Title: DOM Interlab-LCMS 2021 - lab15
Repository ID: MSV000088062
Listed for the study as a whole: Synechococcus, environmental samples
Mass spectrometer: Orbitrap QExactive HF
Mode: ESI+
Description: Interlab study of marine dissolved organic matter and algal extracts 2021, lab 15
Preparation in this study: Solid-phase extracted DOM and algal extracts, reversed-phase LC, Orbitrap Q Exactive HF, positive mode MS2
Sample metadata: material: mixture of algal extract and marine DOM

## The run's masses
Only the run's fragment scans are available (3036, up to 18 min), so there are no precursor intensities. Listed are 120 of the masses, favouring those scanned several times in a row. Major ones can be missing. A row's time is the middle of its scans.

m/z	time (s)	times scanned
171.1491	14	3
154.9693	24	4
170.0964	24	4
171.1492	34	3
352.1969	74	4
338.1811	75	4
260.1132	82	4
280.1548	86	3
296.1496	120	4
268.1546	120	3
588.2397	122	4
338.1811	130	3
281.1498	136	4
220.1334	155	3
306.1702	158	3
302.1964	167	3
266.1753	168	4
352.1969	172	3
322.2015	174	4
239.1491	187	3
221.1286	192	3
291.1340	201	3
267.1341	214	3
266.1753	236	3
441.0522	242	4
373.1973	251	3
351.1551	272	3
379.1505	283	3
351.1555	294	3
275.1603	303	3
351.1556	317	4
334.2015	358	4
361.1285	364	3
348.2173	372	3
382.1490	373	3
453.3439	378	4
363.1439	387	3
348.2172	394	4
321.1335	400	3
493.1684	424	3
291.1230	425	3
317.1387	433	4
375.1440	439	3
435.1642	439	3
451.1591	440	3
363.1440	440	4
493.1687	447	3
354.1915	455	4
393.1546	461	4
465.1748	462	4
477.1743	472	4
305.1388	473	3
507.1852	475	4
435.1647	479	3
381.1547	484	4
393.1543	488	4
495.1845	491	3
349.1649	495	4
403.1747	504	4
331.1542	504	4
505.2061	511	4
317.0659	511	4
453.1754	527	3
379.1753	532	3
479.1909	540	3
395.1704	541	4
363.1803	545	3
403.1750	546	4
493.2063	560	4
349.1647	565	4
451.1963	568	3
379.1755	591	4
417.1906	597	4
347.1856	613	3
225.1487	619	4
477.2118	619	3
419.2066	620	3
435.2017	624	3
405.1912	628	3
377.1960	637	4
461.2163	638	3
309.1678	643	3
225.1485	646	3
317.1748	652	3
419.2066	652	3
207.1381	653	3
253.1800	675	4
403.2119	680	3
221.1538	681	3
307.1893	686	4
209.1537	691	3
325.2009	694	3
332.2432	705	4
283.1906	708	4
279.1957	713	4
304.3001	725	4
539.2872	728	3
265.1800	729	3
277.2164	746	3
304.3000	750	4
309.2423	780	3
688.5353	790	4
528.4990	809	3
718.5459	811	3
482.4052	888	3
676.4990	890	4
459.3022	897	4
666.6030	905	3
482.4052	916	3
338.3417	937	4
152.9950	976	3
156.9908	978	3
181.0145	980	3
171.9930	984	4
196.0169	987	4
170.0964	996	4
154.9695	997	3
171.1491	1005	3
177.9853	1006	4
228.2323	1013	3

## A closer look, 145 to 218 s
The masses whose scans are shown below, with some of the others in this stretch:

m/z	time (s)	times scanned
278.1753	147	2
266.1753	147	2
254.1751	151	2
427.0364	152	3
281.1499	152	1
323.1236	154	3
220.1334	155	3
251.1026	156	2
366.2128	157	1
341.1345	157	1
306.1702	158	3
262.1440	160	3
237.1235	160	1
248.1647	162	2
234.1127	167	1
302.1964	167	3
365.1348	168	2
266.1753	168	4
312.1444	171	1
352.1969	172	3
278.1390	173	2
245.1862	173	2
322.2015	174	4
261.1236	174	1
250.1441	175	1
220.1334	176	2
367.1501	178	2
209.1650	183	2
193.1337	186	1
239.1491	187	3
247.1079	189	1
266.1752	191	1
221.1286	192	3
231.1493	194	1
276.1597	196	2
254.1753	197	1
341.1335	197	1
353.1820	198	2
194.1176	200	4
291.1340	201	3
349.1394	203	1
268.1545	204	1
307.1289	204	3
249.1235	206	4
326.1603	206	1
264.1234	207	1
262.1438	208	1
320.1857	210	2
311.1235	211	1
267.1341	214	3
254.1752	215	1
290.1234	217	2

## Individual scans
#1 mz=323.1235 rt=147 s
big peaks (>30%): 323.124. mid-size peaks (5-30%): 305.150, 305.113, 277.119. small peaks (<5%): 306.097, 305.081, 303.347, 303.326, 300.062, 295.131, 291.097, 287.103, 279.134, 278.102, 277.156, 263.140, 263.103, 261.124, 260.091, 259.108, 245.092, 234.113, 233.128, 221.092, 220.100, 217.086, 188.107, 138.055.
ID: Likely formula C15H18N2O6 ([M+H]+, ion C15H19N2O6+).
Annotated peaks:
  138.055 C7H8NO2+ loss of C8H11NO4
  188.107 C12H14NO+ loss of C3H5NO5
  217.086 C13H13O3+ loss of C2H6N2O3
  221.092 C11H13N2O3+ loss of C4H6O3
  233.128 C13H17N2O2+ loss of C2H2O4
  234.113 C13H16NO3+ loss of C2H3NO3
  245.092 C13H13N2O3+ loss of C2H6O3
  259.108 C14H15N2O3+ loss of CH2O2 + H2O
  261.124 C14H17N2O3+ loss of CH2O3
  263.103 C13H15N2O4+ loss of C2H4O2
  277.119 C14H17N2O4+ loss of CH2O2
  278.102 C14H16NO5+ loss of CH3NO
  279.134 C14H19N2O4+ loss of CO2
  287.103 C15H15N2O4+ loss of 2 H2O
  291.097 C14H15N2O5+ loss of CH4O
  305.113 C15H17N2O5+ loss of H2O
  306.097 C15H16NO6+ loss of NH3
  323.124 C15H19N2O6+ precursor

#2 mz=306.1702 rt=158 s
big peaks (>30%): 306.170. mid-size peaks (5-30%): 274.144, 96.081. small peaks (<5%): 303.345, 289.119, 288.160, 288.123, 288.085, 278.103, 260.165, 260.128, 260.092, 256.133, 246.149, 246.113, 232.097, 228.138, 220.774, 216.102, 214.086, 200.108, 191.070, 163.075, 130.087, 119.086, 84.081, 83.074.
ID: Likely formula C17H23NO4 ([M+H]+, ion C17H24NO4+).
Structure candidates for C17H23NO4 [M+H]+, most likely first:
  COC1CC=C2CCN3CCCC4(O)COC(=O)C=C4C23C1 (19%)
  none of these (81%)
Annotated peaks:
  84.081 C5H10N+
  96.081 C6H10N+
  119.086 C9H11+ loss of C8H13NO4
  130.087 C6H12NO2+ loss of C11H12O2
  163.075 C10H11O2+ loss of C7H13NO2
  191.070 C11H11O3+ loss of C6H13NO
  216.102 C13H14NO2+ loss of C4H10O2
  228.138 C15H18NO+ loss of C2H6O3
  232.097 C13H14NO3+ loss of C4H10O
  246.113 C14H16NO3+ loss of C3H8O
  246.149 C15H20NO2+ loss of C2H4O2
  256.133 C16H18NO2+
  260.128 C15H18NO3+ loss of C2H6O
  260.165 C16H22NO2+ loss of CH2O2
  274.144 C16H20NO3+ loss of CH4O
  288.160 C17H22NO3+ loss of H2O
  306.170 C17H24NO4+ precursor

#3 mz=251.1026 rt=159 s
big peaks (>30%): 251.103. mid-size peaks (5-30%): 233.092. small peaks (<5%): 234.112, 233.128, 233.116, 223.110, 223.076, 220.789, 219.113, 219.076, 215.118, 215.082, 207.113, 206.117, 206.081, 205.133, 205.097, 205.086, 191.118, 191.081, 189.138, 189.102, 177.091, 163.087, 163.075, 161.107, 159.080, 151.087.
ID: The ion is C12H15N2O4+.
Annotated peaks:
  151.087 C8H11N2O+ loss of C4H4O3
  159.080 C11H11O+ loss of CH4N2O3
  161.107 C10H13N2+ loss of C2H2O4
  163.075 C10H11O2+ loss of C2H4N2O2
  163.087 C9H11N2O+ loss of C3H4O3
  177.091 C11H13O2+ loss of CH2N2O2
  189.102 C11H13N2O+ loss of CH2O3
  191.081 C10H11N2O2+ loss of C2H4O2
  205.097 C11H13N2O2+ loss of CH2O2
  206.081 C11H12NO3+ loss of CH3NO
  207.113 C11H15N2O2+ loss of CO2
  215.082 C12H11N2O2+ loss of 2 H2O
  219.076 C11H11N2O3+ loss of CH4O
  233.092 C12H13N2O3+ loss of H2O
  251.103 C12H15N2O4+ precursor

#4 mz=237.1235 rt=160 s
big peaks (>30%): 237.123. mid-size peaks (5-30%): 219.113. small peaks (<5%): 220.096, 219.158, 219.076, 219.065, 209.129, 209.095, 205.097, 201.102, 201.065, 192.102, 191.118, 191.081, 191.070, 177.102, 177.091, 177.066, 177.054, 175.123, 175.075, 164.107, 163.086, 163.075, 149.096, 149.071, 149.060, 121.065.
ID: The ion is C12H17N2O3+.
Annotated peaks:
  121.065 C8H9O+ loss of C4H8N2O2
  149.060 C9H9O2+ loss of C3H8N2O
  149.071 C8H9N2O+ loss of C4H8O2
  149.096 C10H13O+ loss of C2H4N2O2
  163.075 C10H11O2+ loss of C2H6N2O
  163.086 C9H11N2O+ loss of C3H6O2
  164.107 C10H14NO+ loss of C2H3NO2
  175.075 C11H11O2+ loss of CH6N2O
  175.123 C11H15N2+ loss of CH2O3
  177.054 C10H9O3+ loss of C2H8N2
  177.066 C9H9N2O2+ loss of C3H8O
  177.091 C11H13O2+ loss of CH4N2O
  177.102 C10H13N2O+ loss of C2H4O2
  191.070 C11H11O3+ loss of CH6N2
  191.081 C10H11N2O2+ loss of C2H6O
  191.118 C11H15N2O+ loss of CH2O2
  192.102 C11H14NO2+ loss of CH3NO
  201.102 C12H13N2O+ loss of 2 H2O
  205.097 C11H13N2O2+ loss of CH4O
  209.129 C11H17N2O2+ loss of CO
  219.113 C12H15N2O2+ loss of H2O
  220.096 C12H14NO3+ loss of NH3
  237.123 C12H17N2O3+ precursor

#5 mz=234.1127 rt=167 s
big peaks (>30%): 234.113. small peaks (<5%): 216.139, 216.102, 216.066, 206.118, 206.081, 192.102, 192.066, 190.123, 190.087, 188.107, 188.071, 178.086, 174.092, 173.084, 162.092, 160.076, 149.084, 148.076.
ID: The ion is C13H16NO3+.
Annotated peaks:
  148.076 C9H10NO+ loss of C4H6O2
  149.084 C9H11NO+•
  160.076 C10H10NO+ loss of C3H6O2
  162.092 C10H12NO+ loss of C3H4O2
  173.084 C11H11NO+•
  174.092 C11H12NO+ loss of C2H4O2
  178.086 C10H12NO2+ loss of C3H4O
  188.071 C11H10NO2+ loss of C2H6O
  188.107 C12H14NO+ loss of CH2O2
  190.087 C11H12NO2+ loss of C2H4O
  190.123 C12H16NO+ loss of CO2
  192.066 C10H10NO3+ loss of C3H6
  192.102 C11H14NO2+ loss of C2H2O
  206.081 C11H12NO3+ loss of C2H4
  206.118 C12H16NO2+ loss of CO
  216.102 C13H14NO2+ loss of H2O
  234.113 C13H16NO3+ precursor

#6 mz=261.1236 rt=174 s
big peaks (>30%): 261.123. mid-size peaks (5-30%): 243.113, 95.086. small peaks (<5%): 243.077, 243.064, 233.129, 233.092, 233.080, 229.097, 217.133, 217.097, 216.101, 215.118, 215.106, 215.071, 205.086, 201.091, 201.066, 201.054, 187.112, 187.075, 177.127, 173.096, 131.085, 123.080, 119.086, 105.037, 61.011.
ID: The ion is C14H17N2O3+.
Annotated peaks:
  95.086 C7H11+ loss of C7H6N2O3
  119.086 C9H11+ loss of C5H6N2O3
  123.080 C8H11O+ loss of C6H6N2O2
  131.085 C10H11+ loss of C4H6N2O3
  173.096 C12H13O+ loss of C2H4N2O2
  177.127 C12H17O+ loss of C2N2O2
  187.075 C12H11O2+ loss of C2H6N2O
  187.112 C13H15O+ loss of CH2N2O2
  201.054 C12H9O3+ loss of C2H8N2
  201.066 C11H9N2O2+ loss of C3H8O
  201.091 C13H13O2+ loss of CH4N2O
  205.086 C12H13O3+ loss of C2H4N2
  215.071 C13H11O3+ loss of CH6N2
  215.118 C13H15N2O+ loss of CH2O2
  217.097 C12H13N2O2+ loss of C2H4O
  217.133 C13H17N2O+ loss of CO2
  229.097 C13H13N2O2+ loss of CH4O
  233.092 C12H13N2O3+ loss of C2H4
  233.129 C13H17N2O2+ loss of CO
  243.113 C14H15N2O2+ loss of H2O
  261.123 C14H17N2O3+ precursor

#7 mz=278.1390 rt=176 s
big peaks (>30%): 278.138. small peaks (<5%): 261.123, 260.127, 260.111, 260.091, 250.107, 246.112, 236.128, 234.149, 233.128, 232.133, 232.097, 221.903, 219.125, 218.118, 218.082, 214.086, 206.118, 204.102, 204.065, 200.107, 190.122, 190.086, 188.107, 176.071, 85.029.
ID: The ion is C15H20NO4+.
Annotated peaks:
  85.029 C4H5O2+ loss of C11H15NO2
  176.071 C10H10NO2+ loss of C5H10O2
  188.107 C12H14NO+ loss of C3H6O3
  190.086 C11H12NO2+ loss of C4H8O2
  190.122 C12H16NO+ loss of C3H4O3
  200.107 C13H14NO+ loss of C2H6O3
  204.065 C11H10NO3+ loss of C4H10O
  204.102 C12H14NO2+ loss of C3H6O2
  206.118 C12H16NO2+ loss of C3H4O2
  214.086 C13H12NO2+
  218.082 C12H12NO3+ loss of C3H8O
  218.118 C13H16NO2+ loss of C2H4O2
  232.097 C13H14NO3+ loss of C2H6O
  234.149 C14H20NO2+ loss of CO2
  236.128 C13H18NO3+ loss of C2H2O
  246.112 C14H16NO3+ loss of CH4O
  278.138 C15H20NO4+ precursor

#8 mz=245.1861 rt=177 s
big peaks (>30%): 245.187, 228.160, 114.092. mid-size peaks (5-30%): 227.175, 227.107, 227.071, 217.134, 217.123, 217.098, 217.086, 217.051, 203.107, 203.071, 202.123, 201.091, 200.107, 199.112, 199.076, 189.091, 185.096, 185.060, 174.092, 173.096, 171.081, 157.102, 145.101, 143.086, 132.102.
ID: Likely formula C12H24N2O3 ([M+H]+, ion C12H25N2O3+).

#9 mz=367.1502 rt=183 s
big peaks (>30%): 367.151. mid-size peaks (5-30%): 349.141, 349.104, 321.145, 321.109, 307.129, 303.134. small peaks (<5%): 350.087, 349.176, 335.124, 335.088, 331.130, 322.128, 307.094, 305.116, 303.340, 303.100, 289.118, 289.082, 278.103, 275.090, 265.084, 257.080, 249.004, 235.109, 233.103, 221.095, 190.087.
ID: The ion is C17H23N2O7+.
Annotated peaks:
  190.087 C11H12NO2+ loss of C6H11NO5
  233.103 C10H17O6+ loss of C7H6N2O
  235.109 C12H15N2O3+ loss of C5H8O4
  278.103 C14H16NO5+ loss of C3H7NO2
  289.082 C14H13N2O5+
  303.134 C16H19N2O4+ loss of CH2O2 + H2O
  307.094 C14H15N2O6+ loss of C3H8O
  307.129 C15H19N2O5+ loss of C2H4O2
  321.109 C15H17N2O6+ loss of C2H6O
  321.145 C16H21N2O5+ loss of CH2O2
  322.128 C16H20NO6+ loss of CH3NO
  331.130 C17H19N2O5+ loss of 2 H2O
  335.124 C16H19N2O6+ loss of CH4O
  349.141 C17H21N2O6+ loss of H2O
  367.151 C17H23N2O7+ precursor

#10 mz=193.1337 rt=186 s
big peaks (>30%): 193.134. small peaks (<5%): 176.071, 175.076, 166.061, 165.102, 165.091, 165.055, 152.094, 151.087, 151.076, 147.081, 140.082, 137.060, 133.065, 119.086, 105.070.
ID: Ion formula probably C11H17N2O+. The call may need more than this one scan.

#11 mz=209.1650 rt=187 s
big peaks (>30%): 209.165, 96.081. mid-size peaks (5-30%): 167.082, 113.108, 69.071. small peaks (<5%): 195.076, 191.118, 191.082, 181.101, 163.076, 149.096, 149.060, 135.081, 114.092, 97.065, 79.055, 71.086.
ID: The ion is C12H21N2O+.
Annotated peaks:
  69.071 C5H9+ loss of C7H12N2O
  96.081 C6H10N+ loss of C6H11NO
  97.065 C6H9O+ loss of C6H12N2
  113.108 C6H13N2+ loss of C6H8O
  149.096 C10H13O+ loss of C2H8N2
  209.165 C12H21N2O+ precursor

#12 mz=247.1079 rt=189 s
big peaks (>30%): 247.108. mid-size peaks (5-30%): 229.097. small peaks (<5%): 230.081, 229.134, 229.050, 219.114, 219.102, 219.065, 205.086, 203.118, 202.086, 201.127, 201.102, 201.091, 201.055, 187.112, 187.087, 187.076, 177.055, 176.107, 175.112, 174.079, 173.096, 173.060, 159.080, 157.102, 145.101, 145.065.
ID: The ion is C13H15N2O3+.
Annotated peaks:
  159.080 C11H11O+ loss of C2H4N2O2
  173.096 C12H13O+ loss of CH2N2O2
  187.076 C12H11O2+ loss of CH4N2O
  201.055 C12H9O3+ loss of CH6N2
  201.102 C12H13N2O+ loss of CH2O2
  205.086 C12H13O3+ loss of CH2N2
  219.114 C12H15N2O2+ loss of CO
  229.097 C13H13N2O2+ loss of H2O
  247.108 C13H15N2O3+ precursor

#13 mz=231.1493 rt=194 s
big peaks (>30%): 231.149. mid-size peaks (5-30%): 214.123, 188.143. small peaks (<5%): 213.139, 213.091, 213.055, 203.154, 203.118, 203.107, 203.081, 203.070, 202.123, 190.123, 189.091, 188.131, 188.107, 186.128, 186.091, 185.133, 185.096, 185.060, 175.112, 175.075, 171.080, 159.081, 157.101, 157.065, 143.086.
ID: Ion formula probably C14H19N2O+.
Annotated peaks:
  143.086 C11H11+ loss of C3H8N2O
  157.065 C11H9O+ loss of C3H10N2
  157.101 C12H13+ loss of C2H6N2O
  159.081 C11H11O+ loss of C3H8N2
  171.080 C12H11O+ loss of C2H8N2
  175.112 C12H15O+ loss of C2H4N2
  185.096 C13H13O+ loss of CH6N2
  186.091 C12H12NO+ loss of C2H7N
  186.128 C13H16N+ loss of CH3NO
  188.107 C12H14NO+ loss of C2H5N
  188.131 C12H16N2+•
  188.143 C13H18N+ loss of HNCO
  190.123 C12H16NO+ loss of C2H3N
  202.123 C13H16NO+ loss of CH3N
  203.118 C12H15N2O+ loss of C2H4
  203.154 C13H19N2+ loss of CO
  213.139 C14H17N2+ loss of H2O
  214.123 C14H16NO+ loss of NH3
  231.149 C14H19N2O+ precursor

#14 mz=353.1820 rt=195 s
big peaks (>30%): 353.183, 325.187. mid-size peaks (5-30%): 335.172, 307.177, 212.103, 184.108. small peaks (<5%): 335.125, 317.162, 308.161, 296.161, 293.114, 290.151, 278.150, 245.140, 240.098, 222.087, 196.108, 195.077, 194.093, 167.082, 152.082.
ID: The ion is C16H25N4O5+.
Annotated peaks:
  167.082 C8H11N2O2+ loss of C8H14N2O3
  184.108 C8H14N3O2+ loss of C8H11NO3
  195.077 C9H11N2O3+ loss of C7H14N2O2
  212.103 C9H14N3O3+ loss of C7H11NO2
  240.098 C10H14N3O4+ loss of C6H11NO
  290.151 C15H20N3O3+ loss of CH5NO2
  296.161 C14H22N3O4+ loss of C2H3NO
  307.177 C15H23N4O3+ loss of CH2O2
  308.161 C15H22N3O4+ loss of CH3NO
  325.187 C15H25N4O4+ loss of CO
  335.172 C16H23N4O4+ loss of H2O
  353.183 C16H25N4O5+ precursor

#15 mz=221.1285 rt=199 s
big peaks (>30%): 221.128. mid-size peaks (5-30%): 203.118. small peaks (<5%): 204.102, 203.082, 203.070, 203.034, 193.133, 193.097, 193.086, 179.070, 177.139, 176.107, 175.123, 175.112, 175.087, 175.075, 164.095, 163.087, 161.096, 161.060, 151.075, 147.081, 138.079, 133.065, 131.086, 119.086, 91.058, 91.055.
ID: The ion is C12H17N2O2+.
Annotated peaks:
  91.055 C7H7+ loss of C5H10N2O2
  119.086 C9H11+ loss of C3H6N2O2
  131.086 C10H11+ loss of C2H6N2O2
  133.065 C9H9O+ loss of C3H8N2O
  147.081 C10H11O+ loss of C2H6N2O
  151.075 C9H11O2+ loss of C3H6N2
  161.060 C10H9O2+ loss of C2H8N2
  161.096 C11H13O+ loss of CH4N2O
  175.075 C11H11O2+ loss of CH6N2
  175.087 C10H11N2O+ loss of C2H6O
  175.123 C11H15N2+ loss of CH2O2
  193.097 C10H13N2O2+ loss of C2H4
  193.133 C11H17N2O+ loss of CO
  203.118 C12H15N2O+ loss of H2O
  204.102 C12H14NO2+ loss of NH3
  221.128 C12H17N2O2+ precursor

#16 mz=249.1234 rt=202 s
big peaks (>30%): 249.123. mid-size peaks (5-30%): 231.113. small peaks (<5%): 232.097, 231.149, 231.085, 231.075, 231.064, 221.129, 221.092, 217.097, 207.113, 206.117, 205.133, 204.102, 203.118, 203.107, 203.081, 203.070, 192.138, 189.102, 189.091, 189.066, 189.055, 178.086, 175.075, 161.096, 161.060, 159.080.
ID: The ion is C13H17N2O3+.
Annotated peaks:
  159.080 C11H11O+ loss of C2H6N2O2
  161.060 C10H9O2+ loss of C3H8N2O
  161.096 C11H13O+ loss of C2H4N2O2
  175.075 C11H11O2+ loss of C2H6N2O
  178.086 C10H12NO2+ loss of C3H5NO
  189.055 C11H9O3+ loss of C2H8N2
  189.066 C10H9N2O2+ loss of C3H8O
  189.091 C12H13O2+ loss of CH4N2O
  189.102 C11H13N2O+ loss of C2H4O2
  203.070 C12H11O3+ loss of CH6N2
  203.081 C11H11N2O2+ loss of C2H6O
  203.118 C12H15N2O+ loss of CH2O2
  204.102 C12H14NO2+ loss of CH3NO
  205.133 C12H17N2O+ loss of CO2
  206.117 C12H16NO2+ loss of HNCO
  207.113 C11H15N2O2+ loss of C2H2O
  217.097 C12H13N2O2+ loss of CH4O
  221.092 C11H13N2O3+ loss of C2H4
  221.129 C12H17N2O2+ loss of CO
  231.113 C13H15N2O2+ loss of H2O
  232.097 C13H14NO3+ loss of NH3
  249.123 C13H17N2O3+ precursor

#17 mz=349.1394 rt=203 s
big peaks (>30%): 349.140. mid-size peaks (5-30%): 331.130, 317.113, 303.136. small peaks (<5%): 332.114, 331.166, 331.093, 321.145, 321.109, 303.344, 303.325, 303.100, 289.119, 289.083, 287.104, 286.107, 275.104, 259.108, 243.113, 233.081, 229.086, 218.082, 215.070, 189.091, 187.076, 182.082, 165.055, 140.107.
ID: The ion is C17H21N2O6+.
Annotated peaks:
  140.107 C8H14NO+
  165.055 C9H9O3+ loss of C8H12N2O3
  182.082 C9H12NO3+ loss of C8H9NO3
  187.076 C12H11O2+ loss of C5H10N2O4
  189.091 C12H13O2+ loss of C5H8N2O4
  215.070 C13H11O3+ loss of C4H10N2O3
  218.082 C12H12NO3+ loss of C5H9NO3
  229.086 C14H13O3+ loss of C3H8N2O3
  233.081 C13H13O4+ loss of C4H8N2O2
  243.113 C14H15N2O2+ loss of C3H6O4
  259.108 C14H15N2O3+ loss of C3H6O3
  275.104 C14H15N2O4+ loss of C3H6O2
  287.104 C15H15N2O4+ loss of C2H6O2
  289.083 C14H13N2O5+ loss of C3H8O
  289.119 C15H17N2O4+ loss of C2H4O2
  317.113 C16H17N2O5+ loss of CH4O
  321.109 C15H17N2O6+ loss of C2H4
  321.145 C16H21N2O5+ loss of CO
  331.130 C17H19N2O5+ loss of H2O
  332.114 C17H18NO6+ loss of NH3
  349.140 C17H21N2O6+ precursor

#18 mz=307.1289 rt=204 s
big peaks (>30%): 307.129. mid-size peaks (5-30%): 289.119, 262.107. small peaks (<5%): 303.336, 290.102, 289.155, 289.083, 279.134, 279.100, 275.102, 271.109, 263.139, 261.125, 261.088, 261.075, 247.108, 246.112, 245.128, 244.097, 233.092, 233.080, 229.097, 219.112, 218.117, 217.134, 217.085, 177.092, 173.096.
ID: The ion is C15H19N2O5+.
Annotated peaks:
  173.096 C12H13O+ loss of C3H6N2O4
  177.092 C11H13O2+ loss of C4H6N2O3
  217.085 C13H13O3+ loss of C2H6N2O2
  217.134 C13H17N2O+ loss of C2H2O4
  218.117 C13H16NO2+ loss of C2H3NO3
  229.097 C13H13N2O2+ loss of C2H6O3
  233.092 C12H13N2O3+ loss of C3H6O2
  244.097 C14H14NO3+ loss of CH5NO2
  245.128 C14H17N2O2+ loss of CH2O3
  246.112 C14H16NO3+ loss of CH3NO2
  247.108 C13H15N2O3+ loss of C2H4O2
  261.088 C13H13N2O4+ loss of C2H6O
  261.125 C14H17N2O3+ loss of CH2O2
  262.107 C14H16NO4+ loss of CH3NO
  263.139 C14H19N2O3+ loss of CO2
  271.109 C15H15N2O3+ loss of 2 H2O
  279.134 C14H19N2O4+ loss of CO
  289.119 C15H17N2O4+ loss of H2O
  290.102 C15H16NO5+ loss of NH3
  307.129 C15H19N2O5+ precursor

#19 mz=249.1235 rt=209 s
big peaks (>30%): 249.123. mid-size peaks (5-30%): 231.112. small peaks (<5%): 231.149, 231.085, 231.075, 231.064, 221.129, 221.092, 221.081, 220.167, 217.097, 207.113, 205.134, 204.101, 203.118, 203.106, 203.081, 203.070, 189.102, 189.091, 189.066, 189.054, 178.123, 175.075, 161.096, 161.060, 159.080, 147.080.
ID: The ion is C13H17N2O3+.
Annotated peaks:
  147.080 C10H11O+ loss of C3H6N2O2
  159.080 C11H11O+ loss of C2H6N2O2
  161.060 C10H9O2+ loss of C3H8N2O
  161.096 C11H13O+ loss of C2H4N2O2
  175.075 C11H11O2+ loss of C2H6N2O
  178.123 C11H16NO+ loss of C2HNO2
  189.054 C11H9O3+ loss of C2H8N2
  189.066 C10H9N2O2+ loss of C3H8O
  189.091 C12H13O2+ loss of CH4N2O
  189.102 C11H13N2O+ loss of C2H4O2
  203.070 C12H11O3+ loss of CH6N2
  203.081 C11H11N2O2+ loss of C2H6O
  203.118 C12H15N2O+ loss of CH2O2
  204.101 C12H14NO2+ loss of CH3NO
  205.134 C12H17N2O+ loss of CO2
  207.113 C11H15N2O2+ loss of C2H2O
  217.097 C12H13N2O2+ loss of CH4O
  221.092 C11H13N2O3+ loss of C2H4
  221.129 C12H17N2O2+ loss of CO
  231.112 C13H15N2O2+ loss of H2O
  249.123 C13H17N2O3+ precursor

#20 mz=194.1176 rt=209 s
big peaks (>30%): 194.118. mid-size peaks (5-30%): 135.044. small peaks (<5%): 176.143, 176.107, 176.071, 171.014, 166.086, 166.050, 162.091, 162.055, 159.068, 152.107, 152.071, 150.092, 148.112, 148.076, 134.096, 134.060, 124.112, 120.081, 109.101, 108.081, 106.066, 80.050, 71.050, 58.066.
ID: The ion is C11H16NO2+.
Annotated peaks:
  58.066 C3H8N+ loss of C8H8O2
  71.050 C4H7O+ loss of C7H9NO
  80.050 C5H6N+ loss of C6H10O2
  106.066 C7H8N+ loss of C4H8O2
  108.081 C7H10N+ loss of C4H6O2
  109.101 C8H13+ loss of C3H3NO2
  120.081 C8H10N+ loss of C3H6O2
  124.112 C8H14N+ loss of C3H2O2
  134.060 C8H8NO+ loss of C3H8O
  134.096 C9H12N+ loss of C2H4O2
  135.044 C8H7O2+ loss of C3H9N
  148.076 C9H10NO+ loss of C2H6O
  148.112 C10H14N+ loss of CH2O2
  150.092 C9H12NO+ loss of C2H4O
  152.071 C8H10NO2+ loss of C3H6
  152.107 C9H14NO+ loss of C2H2O
  162.091 C10H12NO+ loss of CH4O
  166.086 C9H12NO2+ loss of C2H4
  176.107 C11H14NO+ loss of H2O
  194.118 C11H16NO2+ precursor

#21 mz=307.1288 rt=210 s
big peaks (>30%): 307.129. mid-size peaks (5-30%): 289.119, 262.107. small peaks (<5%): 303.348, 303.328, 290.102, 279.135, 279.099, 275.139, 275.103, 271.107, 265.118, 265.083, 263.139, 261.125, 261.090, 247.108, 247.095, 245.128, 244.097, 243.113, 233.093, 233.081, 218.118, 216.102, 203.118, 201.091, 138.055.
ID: The ion is C15H19N2O5+.
Annotated peaks:
  138.055 C7H8NO2+ loss of C8H11NO3
  201.091 C13H13O2+ loss of C2H6N2O3
  203.118 C12H15N2O+ loss of C3H4O4
  216.102 C13H14NO2+ loss of C2H5NO3
  218.118 C13H16NO2+ loss of C2H3NO3
  233.081 C13H13O4+ loss of C2H6N2O
  233.093 C12H13N2O3+ loss of C3H6O2
  243.113 C14H15N2O2+ loss of CH2O2 + H2O
  244.097 C14H14NO3+ loss of CH5NO2
  245.128 C14H17N2O2+ loss of CH2O3
  247.108 C13H15N2O3+ loss of C2H4O2
  261.125 C14H17N2O3+ loss of CH2O2
  262.107 C14H16NO4+ loss of CH3NO
  263.139 C14H19N2O3+ loss of CO2
  265.083 C12H13N2O5+ loss of C3H6
  271.107 C15H15N2O3+ loss of 2 H2O
  275.103 C14H15N2O4+ loss of CH4O
  279.135 C14H19N2O4+ loss of CO
  289.119 C15H17N2O4+ loss of H2O
  307.129 C15H19N2O5+ precursor

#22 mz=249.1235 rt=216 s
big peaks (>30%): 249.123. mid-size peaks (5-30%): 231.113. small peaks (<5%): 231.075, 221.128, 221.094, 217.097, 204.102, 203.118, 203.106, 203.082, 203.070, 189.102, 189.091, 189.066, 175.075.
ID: The ion is C13H17N2O3+.
Annotated peaks:
  175.075 C11H11O2+ loss of C2H6N2O
  189.066 C10H9N2O2+ loss of C3H8O
  189.091 C12H13O2+ loss of CH4N2O
  189.102 C11H13N2O+ loss of C2H4O2
  203.070 C12H11O3+ loss of CH6N2
  203.082 C11H11N2O2+ loss of C2H6O
  203.118 C12H15N2O+ loss of CH2O2
  204.102 C12H14NO2+ loss of CH3NO
  217.097 C12H13N2O2+ loss of CH4O
  221.128 C12H17N2O2+ loss of CO
  231.113 C13H15N2O2+ loss of H2O
  249.123 C13H17N2O3+ precursor

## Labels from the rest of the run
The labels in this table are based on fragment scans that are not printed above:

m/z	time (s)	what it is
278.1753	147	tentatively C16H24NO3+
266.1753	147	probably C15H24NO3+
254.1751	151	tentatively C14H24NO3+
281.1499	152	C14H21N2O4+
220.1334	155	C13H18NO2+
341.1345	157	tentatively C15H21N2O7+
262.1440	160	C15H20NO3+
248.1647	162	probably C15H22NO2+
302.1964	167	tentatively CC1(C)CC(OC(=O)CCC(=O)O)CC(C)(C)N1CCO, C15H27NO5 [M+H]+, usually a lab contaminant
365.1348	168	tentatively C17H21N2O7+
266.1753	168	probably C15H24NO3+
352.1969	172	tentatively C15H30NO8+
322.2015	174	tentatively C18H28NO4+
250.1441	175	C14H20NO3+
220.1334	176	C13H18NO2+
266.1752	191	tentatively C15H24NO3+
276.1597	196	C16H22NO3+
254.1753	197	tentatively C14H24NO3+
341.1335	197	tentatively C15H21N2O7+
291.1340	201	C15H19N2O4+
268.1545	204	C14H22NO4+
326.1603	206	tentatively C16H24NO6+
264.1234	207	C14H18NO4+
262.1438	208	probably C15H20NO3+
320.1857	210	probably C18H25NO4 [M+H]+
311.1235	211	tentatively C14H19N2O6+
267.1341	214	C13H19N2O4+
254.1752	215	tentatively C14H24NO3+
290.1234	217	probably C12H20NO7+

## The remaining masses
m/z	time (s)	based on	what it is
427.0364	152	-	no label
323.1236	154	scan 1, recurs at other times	probably C15H18N2O6 [M+H]+ (perhaps background, or a peak's tail)
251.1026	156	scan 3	C12H15N2O4+
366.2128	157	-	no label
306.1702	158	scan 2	probably C17H23NO4 [M+H]+
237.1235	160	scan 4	C12H17N2O3+
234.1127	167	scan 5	C13H16NO3+
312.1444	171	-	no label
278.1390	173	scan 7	C15H20NO4+
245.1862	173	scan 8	probably C12H24N2O3 [M+H]+
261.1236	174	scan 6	C14H17N2O3+
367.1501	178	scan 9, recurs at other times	C17H23N2O7+ (perhaps background, or a peak's tail)
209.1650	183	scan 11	C12H21N2O+
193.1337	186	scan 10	tentatively C11H17N2O+
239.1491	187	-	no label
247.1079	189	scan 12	C13H15N2O3+
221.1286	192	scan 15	C12H17N2O2+
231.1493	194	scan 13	tentatively C14H19N2O+
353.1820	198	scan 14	C16H25N4O5+
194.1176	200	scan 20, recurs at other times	C11H16NO2+ (perhaps background, or a peak's tail)
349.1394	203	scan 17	C17H21N2O6+
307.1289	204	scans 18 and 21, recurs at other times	C15H19N2O5+ (perhaps background, or a peak's tail)
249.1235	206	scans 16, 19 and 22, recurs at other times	C13H17N2O3+ (perhaps background, or a peak's tail)